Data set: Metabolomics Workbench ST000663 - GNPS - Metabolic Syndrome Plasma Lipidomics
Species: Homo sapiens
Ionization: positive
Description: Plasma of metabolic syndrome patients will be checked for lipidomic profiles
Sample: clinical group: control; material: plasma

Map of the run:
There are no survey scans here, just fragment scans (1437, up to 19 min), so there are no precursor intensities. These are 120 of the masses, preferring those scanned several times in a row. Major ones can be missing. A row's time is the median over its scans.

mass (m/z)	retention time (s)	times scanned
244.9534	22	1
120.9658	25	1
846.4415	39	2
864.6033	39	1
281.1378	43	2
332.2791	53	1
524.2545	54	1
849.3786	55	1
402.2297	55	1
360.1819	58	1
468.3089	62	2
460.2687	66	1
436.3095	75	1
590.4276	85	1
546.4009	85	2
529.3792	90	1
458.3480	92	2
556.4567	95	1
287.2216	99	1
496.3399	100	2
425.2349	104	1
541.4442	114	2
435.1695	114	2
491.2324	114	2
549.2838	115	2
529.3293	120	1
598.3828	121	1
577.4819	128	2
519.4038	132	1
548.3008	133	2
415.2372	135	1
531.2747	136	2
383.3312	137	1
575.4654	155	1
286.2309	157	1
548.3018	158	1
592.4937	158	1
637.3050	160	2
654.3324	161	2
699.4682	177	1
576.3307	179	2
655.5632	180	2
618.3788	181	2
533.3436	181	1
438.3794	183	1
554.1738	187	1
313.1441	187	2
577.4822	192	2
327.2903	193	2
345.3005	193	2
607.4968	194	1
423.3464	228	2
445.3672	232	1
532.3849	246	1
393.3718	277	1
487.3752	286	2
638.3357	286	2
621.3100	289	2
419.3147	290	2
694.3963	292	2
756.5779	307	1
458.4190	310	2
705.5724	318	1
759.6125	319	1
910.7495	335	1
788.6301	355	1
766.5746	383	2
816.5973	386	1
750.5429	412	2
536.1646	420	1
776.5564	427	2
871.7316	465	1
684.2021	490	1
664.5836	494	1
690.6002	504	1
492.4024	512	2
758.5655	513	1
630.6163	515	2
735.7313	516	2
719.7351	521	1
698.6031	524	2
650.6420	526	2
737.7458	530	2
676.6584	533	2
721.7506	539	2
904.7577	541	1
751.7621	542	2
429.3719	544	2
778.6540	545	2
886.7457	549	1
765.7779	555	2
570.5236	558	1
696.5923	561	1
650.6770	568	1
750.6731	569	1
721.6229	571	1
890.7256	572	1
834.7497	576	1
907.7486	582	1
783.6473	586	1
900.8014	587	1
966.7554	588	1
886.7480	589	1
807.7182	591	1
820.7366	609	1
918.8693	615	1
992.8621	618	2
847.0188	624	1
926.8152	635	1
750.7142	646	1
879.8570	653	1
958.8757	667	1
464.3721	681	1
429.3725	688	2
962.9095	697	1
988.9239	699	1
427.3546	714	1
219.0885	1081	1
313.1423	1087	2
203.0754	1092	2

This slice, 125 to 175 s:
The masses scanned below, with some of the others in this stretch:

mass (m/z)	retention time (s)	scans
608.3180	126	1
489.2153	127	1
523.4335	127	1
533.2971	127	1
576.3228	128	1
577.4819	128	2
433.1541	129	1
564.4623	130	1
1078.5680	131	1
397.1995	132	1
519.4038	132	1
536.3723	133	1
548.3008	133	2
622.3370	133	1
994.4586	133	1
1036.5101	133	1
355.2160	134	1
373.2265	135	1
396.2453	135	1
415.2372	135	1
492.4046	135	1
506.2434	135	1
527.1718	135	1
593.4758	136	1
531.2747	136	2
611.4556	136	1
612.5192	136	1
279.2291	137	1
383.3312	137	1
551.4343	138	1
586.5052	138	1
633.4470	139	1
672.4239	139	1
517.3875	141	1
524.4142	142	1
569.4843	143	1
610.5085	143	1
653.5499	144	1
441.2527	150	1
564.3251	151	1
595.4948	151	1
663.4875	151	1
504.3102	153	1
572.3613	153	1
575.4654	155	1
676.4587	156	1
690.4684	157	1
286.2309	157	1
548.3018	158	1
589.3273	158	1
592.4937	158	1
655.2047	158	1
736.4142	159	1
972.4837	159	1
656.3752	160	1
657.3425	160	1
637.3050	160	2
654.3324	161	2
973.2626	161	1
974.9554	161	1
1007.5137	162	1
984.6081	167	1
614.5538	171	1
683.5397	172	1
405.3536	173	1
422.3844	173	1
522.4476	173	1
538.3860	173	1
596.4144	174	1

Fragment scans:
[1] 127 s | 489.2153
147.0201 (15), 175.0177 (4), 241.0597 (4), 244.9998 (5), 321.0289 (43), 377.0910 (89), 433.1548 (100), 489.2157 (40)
Ion formula probably C23H39O7P2+. Another ion of the same compound would help confirm this.
Peaks:
- 147.0201: C5H8O3P+
- 321.0289: C11H15O7P2+
- 377.0910: C15H23O7P2+
- 433.1548: C19H31O7P2+
- 489.2157: C23H39O7P2+ (precursor)

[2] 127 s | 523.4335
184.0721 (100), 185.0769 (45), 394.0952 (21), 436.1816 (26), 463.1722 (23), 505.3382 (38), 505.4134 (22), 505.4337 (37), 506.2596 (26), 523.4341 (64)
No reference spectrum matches. No confident formula.

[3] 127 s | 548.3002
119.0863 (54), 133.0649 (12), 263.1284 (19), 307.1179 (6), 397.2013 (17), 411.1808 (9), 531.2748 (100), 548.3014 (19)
Likely formula C33H38O6 ([M+NH4]+, ion C33H42NO6+).
Peaks:
- 119.0863: C9H11+
- 133.0649: C9H9O+
- 263.1284: C15H19O4+
- 307.1179: C16H19O6+
- 397.2013: C24H29O5+
- 411.1808: C24H27O6+
- 531.2748: C33H39O6+
- 548.3014: C33H42NO6+ (precursor)

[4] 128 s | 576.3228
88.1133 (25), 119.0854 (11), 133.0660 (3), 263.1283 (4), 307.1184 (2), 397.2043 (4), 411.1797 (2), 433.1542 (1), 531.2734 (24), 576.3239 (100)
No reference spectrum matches. No confident formula. Fragments with one fitting formula: 119.0854 C9H11+, 88.1133 C5H14N+.

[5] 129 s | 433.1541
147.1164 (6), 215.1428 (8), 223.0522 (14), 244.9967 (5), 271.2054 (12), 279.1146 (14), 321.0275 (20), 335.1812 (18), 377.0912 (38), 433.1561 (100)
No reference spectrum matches. No confident formula. Losses from the precursor: C4H8 to 377.0912. Fragments with one fitting formula: 147.1164 C11H15+.

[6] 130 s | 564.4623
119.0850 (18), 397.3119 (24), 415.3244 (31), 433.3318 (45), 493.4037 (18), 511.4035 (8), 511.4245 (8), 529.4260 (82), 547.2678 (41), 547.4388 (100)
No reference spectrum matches. No confident formula. Losses from the precursor: NH3 to 547.4388, H2O + NH3 to 529.4260. Fragments with one fitting formula: 119.0850 C9H11+.

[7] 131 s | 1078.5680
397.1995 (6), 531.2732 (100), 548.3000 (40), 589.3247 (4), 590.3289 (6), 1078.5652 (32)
Elutes with scan 3, and together they fit one molecule, C33H38O6, as [M+NH4]+ there and [2M+NH4]+ here. So this ion is probably C66H80NO12+.

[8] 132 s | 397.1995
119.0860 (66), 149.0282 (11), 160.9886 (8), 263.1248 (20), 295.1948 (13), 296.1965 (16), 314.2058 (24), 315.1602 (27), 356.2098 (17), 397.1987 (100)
Ion formula probably C24H29O5+. This spectrum alone may not be enough to confirm it.

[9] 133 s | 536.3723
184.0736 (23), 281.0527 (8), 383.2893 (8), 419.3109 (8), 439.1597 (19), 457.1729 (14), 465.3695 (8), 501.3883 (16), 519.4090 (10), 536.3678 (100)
Lipid: LPC 19:1 (C27H54NO7P, [M+H]+).
Peaks:
- 184.0736: C5H15NO4P+
- 465.3695: C25H54O5P+
- 536.3678: C27H55NO7P+ (precursor)

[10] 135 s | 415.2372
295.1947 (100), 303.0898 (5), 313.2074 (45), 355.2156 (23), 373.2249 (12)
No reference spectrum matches. Ranked ion formulas (unconfirmed): C19H35N4O4S+ 0.09. Losses from the precursor: C2H4O2 to 355.2156.

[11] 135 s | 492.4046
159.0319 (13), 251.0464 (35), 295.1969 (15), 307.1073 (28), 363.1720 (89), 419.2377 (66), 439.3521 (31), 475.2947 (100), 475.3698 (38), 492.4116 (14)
Ion formula probably C30H54NO4+. This spectrum alone may not be enough to confirm it. Some main peaks are unassigned, so the spectrum may be mixed.

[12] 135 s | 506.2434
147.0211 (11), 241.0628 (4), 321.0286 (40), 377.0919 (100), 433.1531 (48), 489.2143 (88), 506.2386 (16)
Likely formula C23H38O7P2 ([M+NH4]+, ion C23H42NO7P2+).
Chance of each structure for C23H38O7P2 [M+NH4]+:
- CC(C)(C)c1cc(C(C)(C)C)c(OP2OCC3(CO2)COP(=O)(O)OC3)c(C(C)(C)C)c1 (in silico): 0.18
- none of these: 0.82
Peaks:
- 147.0211: C5H8O3P+
- 241.0628: C11H14O4P+
- 321.0286: C11H15O7P2+
- 377.0919: C15H23O7P2+
- 433.1531: C19H31O7P2+
- 489.2143: C23H39O7P2+
- 506.2386: C23H42NO7P2+ (precursor)

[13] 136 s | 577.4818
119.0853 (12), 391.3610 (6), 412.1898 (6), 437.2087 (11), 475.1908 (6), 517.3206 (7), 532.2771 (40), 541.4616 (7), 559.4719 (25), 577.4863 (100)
Ion formula probably C36H65O5+.

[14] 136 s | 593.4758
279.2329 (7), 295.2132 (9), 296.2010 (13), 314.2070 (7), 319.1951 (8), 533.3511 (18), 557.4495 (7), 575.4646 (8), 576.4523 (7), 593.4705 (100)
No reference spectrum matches. No confident formula. Losses from the precursor: NH3 to 576.4523, H2O to 575.4646.

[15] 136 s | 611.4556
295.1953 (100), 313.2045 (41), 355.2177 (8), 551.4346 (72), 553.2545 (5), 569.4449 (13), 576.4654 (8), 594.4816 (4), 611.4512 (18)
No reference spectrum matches. No confident formula. Losses from the precursor: C2H2O to 569.4449, C2H4O2 to 551.4346.

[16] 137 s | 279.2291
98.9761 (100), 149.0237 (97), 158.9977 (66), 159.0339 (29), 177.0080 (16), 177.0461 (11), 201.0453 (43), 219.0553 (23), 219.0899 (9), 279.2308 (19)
Ion formula probably C16H32NaO2+. Another ion of the same compound would help confirm this. Some main peaks are unassigned, so the spectrum may be mixed.

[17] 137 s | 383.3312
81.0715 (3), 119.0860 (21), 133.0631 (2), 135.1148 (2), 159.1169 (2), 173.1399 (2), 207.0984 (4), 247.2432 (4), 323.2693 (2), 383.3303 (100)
Ion formula probably C27H43O+. This spectrum alone may not be enough to confirm it.
Peaks:
- 119.0860: C9H11+
- 159.1169: C12H15+
- 247.2432: C18H31+
- 383.3303: C27H43O+ (precursor)

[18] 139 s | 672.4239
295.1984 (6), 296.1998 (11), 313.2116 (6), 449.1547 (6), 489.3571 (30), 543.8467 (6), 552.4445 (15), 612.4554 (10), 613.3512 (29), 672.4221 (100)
A weak lead: PC 25:1;O, C33H64NO9P, [M+Na]+.
Peaks:
- 613.3512: C30H55NaO9P+
- 672.4221: C33H64NNaO9P+ (precursor)

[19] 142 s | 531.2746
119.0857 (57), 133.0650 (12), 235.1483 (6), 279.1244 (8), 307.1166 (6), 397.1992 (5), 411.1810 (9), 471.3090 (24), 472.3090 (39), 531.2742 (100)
This mass peaks at the same time as that of scan 3, and together they fit one molecule, C33H38O6, as [M+NH4]+ there and [M+H]+ here. That would make the ion C33H39O6+.
Peaks:
- 119.0857: C9H11+
- 133.0650: C9H9O+
- 235.1483: C18H19+
- 279.1244: C15H19O5+
- 307.1166: C16H19O6+
- 397.1992: C24H29O5+
- 411.1810: C24H27O6+
- 531.2742: C33H39O6+ (precursor)

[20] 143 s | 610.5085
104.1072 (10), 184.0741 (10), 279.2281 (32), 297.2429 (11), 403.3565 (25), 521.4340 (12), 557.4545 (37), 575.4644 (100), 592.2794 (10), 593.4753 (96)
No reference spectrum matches. No confident formula. Fragments with one fitting formula: 104.1072 C5H14NO+.

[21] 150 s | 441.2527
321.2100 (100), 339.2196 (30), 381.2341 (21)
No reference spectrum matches. Ranked ion formulas (unconfirmed): C20H43O6P2+ 0.48; C29H33N2O2+ 0.36; C21H37N4O4S+ 0.12. Losses from the precursor: C2H4O2 to 381.2341.

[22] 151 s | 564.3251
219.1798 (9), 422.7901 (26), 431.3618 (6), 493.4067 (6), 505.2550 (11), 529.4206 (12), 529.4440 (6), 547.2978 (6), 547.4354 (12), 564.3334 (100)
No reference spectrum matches. No confident formula. Losses from the precursor: NH3 to 547.2978, C3H9N to 505.2550.

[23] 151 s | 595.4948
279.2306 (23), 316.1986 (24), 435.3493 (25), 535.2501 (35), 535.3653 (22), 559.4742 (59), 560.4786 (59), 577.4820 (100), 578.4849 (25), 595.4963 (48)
Likely formula C36H66O6 ([M+H]+, ion C36H67O6+).
Chance of each structure for C36H66O6 [M+H]+:
- CCCCCCC(O)CC=CCCCCCCC(C(=O)O)C(=CCC(O)CCCCCC)CCCCCCCC(=O)O: 0.17
- CCCCCCC(O)CC=CCCCCCCC(C(=O)O)C(=CCCCCCCCCO)CCCCCCCC(=O)O: 0.08
- CCCCCCC1C=CC(CCCCCCCC(=O)O)C(C(O)C(O)CCCCCCCC(=O)O)C1CCCCCC (in silico): 0.03
- none of these: 0.72
Peaks:
- 279.2306: C18H31O2+
- 435.3493: C27H47O4+
- 559.4742: C36H63O4+
- 560.4786: C36H64O4+•
- 577.4820: C36H65O5+
- 595.4963: C36H67O6+ (precursor)

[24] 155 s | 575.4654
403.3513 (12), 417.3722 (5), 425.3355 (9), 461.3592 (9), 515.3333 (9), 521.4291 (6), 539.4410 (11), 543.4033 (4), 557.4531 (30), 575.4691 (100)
Ion formula probably C36H63O5+. This scan alone may not settle the call.

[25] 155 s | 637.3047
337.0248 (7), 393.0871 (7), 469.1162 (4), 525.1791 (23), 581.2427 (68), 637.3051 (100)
Ion formula probably C33H51O8P2+. Another ion of the same compound would help confirm this.
Peaks:
- 393.0871: C15H23O8P2+
- 469.1162: C21H27O8P2+
- 525.1791: C25H35O8P2+
- 581.2427: C29H43O8P2+
- 637.3051: C33H51O8P2+ (precursor)

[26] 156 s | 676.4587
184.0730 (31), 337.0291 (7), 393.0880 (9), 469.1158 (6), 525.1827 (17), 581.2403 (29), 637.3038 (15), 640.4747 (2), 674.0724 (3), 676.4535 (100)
Ion formula probably C35H67NO9P+.

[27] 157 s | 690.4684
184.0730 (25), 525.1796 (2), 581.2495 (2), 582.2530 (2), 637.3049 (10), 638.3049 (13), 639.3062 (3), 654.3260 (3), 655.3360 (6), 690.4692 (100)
Ion formula probably C36H69NO9P+.

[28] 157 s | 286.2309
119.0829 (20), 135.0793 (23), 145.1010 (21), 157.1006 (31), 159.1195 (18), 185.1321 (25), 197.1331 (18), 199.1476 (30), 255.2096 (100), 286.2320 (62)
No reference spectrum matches. No confident formula.

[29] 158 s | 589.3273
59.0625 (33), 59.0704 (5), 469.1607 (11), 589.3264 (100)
Ion formula probably C35H45N2O6+. Another ion of the same compound would help confirm this.

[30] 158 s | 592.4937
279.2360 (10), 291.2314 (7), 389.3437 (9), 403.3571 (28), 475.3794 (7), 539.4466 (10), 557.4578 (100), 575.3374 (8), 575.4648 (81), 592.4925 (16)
Likely formula C36H62O5 ([M+NH4]+, ion C36H66NO5+).
Peaks:
- 291.2314: C19H31O2+
- 389.3437: C26H45O2+
- 403.3571: C27H47O2+
- 475.3794: C30H51O4+
- 539.4466: C36H59O3+
- 557.4578: C36H61O4+
- 575.4648: C36H63O5+
- 592.4925: C36H66NO5+ (precursor)

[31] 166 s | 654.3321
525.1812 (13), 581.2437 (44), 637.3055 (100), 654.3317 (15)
Ion formula probably C33H54NO8P2+.
Chance of each structure for C33H50O8P2 [M+NH4]+:
- CC(C)(C)c1ccc(OP2(=O)OCC3(CO2)COP(=O)(Oc2ccc(C(C)(C)C)cc2C(C)(C)C)OC3)c(C(C)(C)C)c1: 0.38
- none of these: 0.62
Peaks:
- 525.1812: C25H35O8P2+
- 581.2437: C29H43O8P2+
- 637.3055: C33H51O8P2+
- 654.3317: C33H54NO8P2+ (precursor)

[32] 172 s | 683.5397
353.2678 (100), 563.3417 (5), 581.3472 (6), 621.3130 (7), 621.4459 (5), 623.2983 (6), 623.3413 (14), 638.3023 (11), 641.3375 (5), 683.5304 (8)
Ion formula C38H76NaO8+; adduct and structure open. This scan alone may not settle the call.

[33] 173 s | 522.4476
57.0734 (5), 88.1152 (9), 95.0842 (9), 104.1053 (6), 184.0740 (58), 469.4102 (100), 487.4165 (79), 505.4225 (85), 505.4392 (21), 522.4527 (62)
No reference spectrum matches. Ranked ion formulas (unconfirmed): C32H60NO4+ 0.64. Under C32H60NO4+: assigned product ions: 505.4225 C32H57O4+, 487.4165 C32H55O3+. Losses from the precursor: NH3 to 505.4225.

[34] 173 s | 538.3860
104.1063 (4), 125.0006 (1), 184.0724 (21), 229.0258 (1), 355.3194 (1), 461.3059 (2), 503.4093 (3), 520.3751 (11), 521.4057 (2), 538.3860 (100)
Lipid: LPC 19:0 (C27H56NO7P, [M+H]+).
Peaks:
- 104.1063: C5H14NO+
- 125.0006: C2H6O4P+
- 184.0724: C5H15NO4P+
- 355.3194: C22H43O3+
- 461.3059: C24H46O6P+
- 520.3751: C27H55NO6P+
- 538.3860: C27H57NO7P+ (precursor)

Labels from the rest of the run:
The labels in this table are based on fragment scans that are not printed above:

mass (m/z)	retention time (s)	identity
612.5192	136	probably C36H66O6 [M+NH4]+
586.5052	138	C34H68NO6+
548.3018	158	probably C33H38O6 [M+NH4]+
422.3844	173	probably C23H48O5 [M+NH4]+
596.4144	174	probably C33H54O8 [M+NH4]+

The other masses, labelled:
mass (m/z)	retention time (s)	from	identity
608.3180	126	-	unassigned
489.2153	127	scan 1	tentatively C23H39O7P2+
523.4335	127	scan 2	unassigned
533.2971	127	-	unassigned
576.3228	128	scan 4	unassigned
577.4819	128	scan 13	tentatively C36H65O5+
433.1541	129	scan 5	unassigned
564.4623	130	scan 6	unassigned
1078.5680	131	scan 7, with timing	probably [2M+NH4]+ of the molecule that gives 548.3008 (C33H38O6)
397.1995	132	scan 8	tentatively C24H29O5+
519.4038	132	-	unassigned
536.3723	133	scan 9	LPC 19:1, C27H54NO7P [M+H]+
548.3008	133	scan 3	probably C33H38O6 [M+NH4]+
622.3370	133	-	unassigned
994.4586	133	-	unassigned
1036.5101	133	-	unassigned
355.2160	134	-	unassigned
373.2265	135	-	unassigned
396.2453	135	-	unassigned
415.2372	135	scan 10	unassigned
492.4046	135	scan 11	tentatively C30H54NO4+ (the spectrum may be mixed)
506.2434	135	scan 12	probably C23H38O7P2 [M+NH4]+
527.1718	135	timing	probably [M+K]+ of the molecule that gives 506.2434 (C23H38O7P2)
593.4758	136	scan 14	unassigned
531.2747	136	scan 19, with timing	probably [M+H]+ of the molecule that gives 548.3008 (C33H38O6)
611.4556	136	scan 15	unassigned
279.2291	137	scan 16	tentatively C16H32NaO2+ (the spectrum may be mixed)
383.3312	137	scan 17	tentatively C27H43O+
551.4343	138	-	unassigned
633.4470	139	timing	probably [M+K]+ of the molecule that gives 612.5192 (C36H66O6)
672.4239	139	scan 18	tentatively PC 25:1;O, C33H64NO9P [M+Na]+
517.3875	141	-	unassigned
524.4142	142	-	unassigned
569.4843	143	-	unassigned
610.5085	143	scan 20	unassigned
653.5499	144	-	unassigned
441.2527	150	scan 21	unassigned
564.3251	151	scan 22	unassigned
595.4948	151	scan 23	probably C36H66O6 [M+H]+
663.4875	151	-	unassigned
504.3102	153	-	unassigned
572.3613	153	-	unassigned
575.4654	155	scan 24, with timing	probably [M+H]+ of the molecule that gives 592.4937 (C36H62O5)
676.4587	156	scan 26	tentatively C35H67NO9P+
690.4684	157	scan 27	tentatively C36H69NO9P+
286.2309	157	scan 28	unassigned
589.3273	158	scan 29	tentatively C35H45N2O6+
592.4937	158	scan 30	probably C36H62O5 [M+NH4]+
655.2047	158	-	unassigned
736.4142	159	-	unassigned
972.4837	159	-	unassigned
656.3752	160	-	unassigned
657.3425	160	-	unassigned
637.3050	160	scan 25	tentatively C33H51O8P2+
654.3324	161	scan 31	tentatively C33H54NO8P2+
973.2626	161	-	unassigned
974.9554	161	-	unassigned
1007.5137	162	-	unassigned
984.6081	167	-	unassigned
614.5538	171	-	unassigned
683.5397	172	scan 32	probably C38H76NaO8+
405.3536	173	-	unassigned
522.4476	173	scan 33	unassigned
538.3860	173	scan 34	LPC 19:0, C27H56NO7P [M+H]+

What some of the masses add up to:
- At 133 s, 3 masses probably come from one molecule, C33H38O6: 548.3008 [M+NH4]+, 531.2747 [M+H]+ and 1078.5680 [2M+NH4]+.
- At 135 s, 2 masses probably come from one molecule, C23H38O7P2: 506.2434 [M+NH4]+ and 527.1718 [M+K]+.
- At 136 s, 2 masses probably come from one molecule, C36H66O6: 612.5192 [M+NH4]+ and 633.4470 [M+K]+.
- At 158 s, 2 masses probably come from one molecule, C36H62O5: 592.4937 [M+NH4]+ and 575.4654 [M+H]+.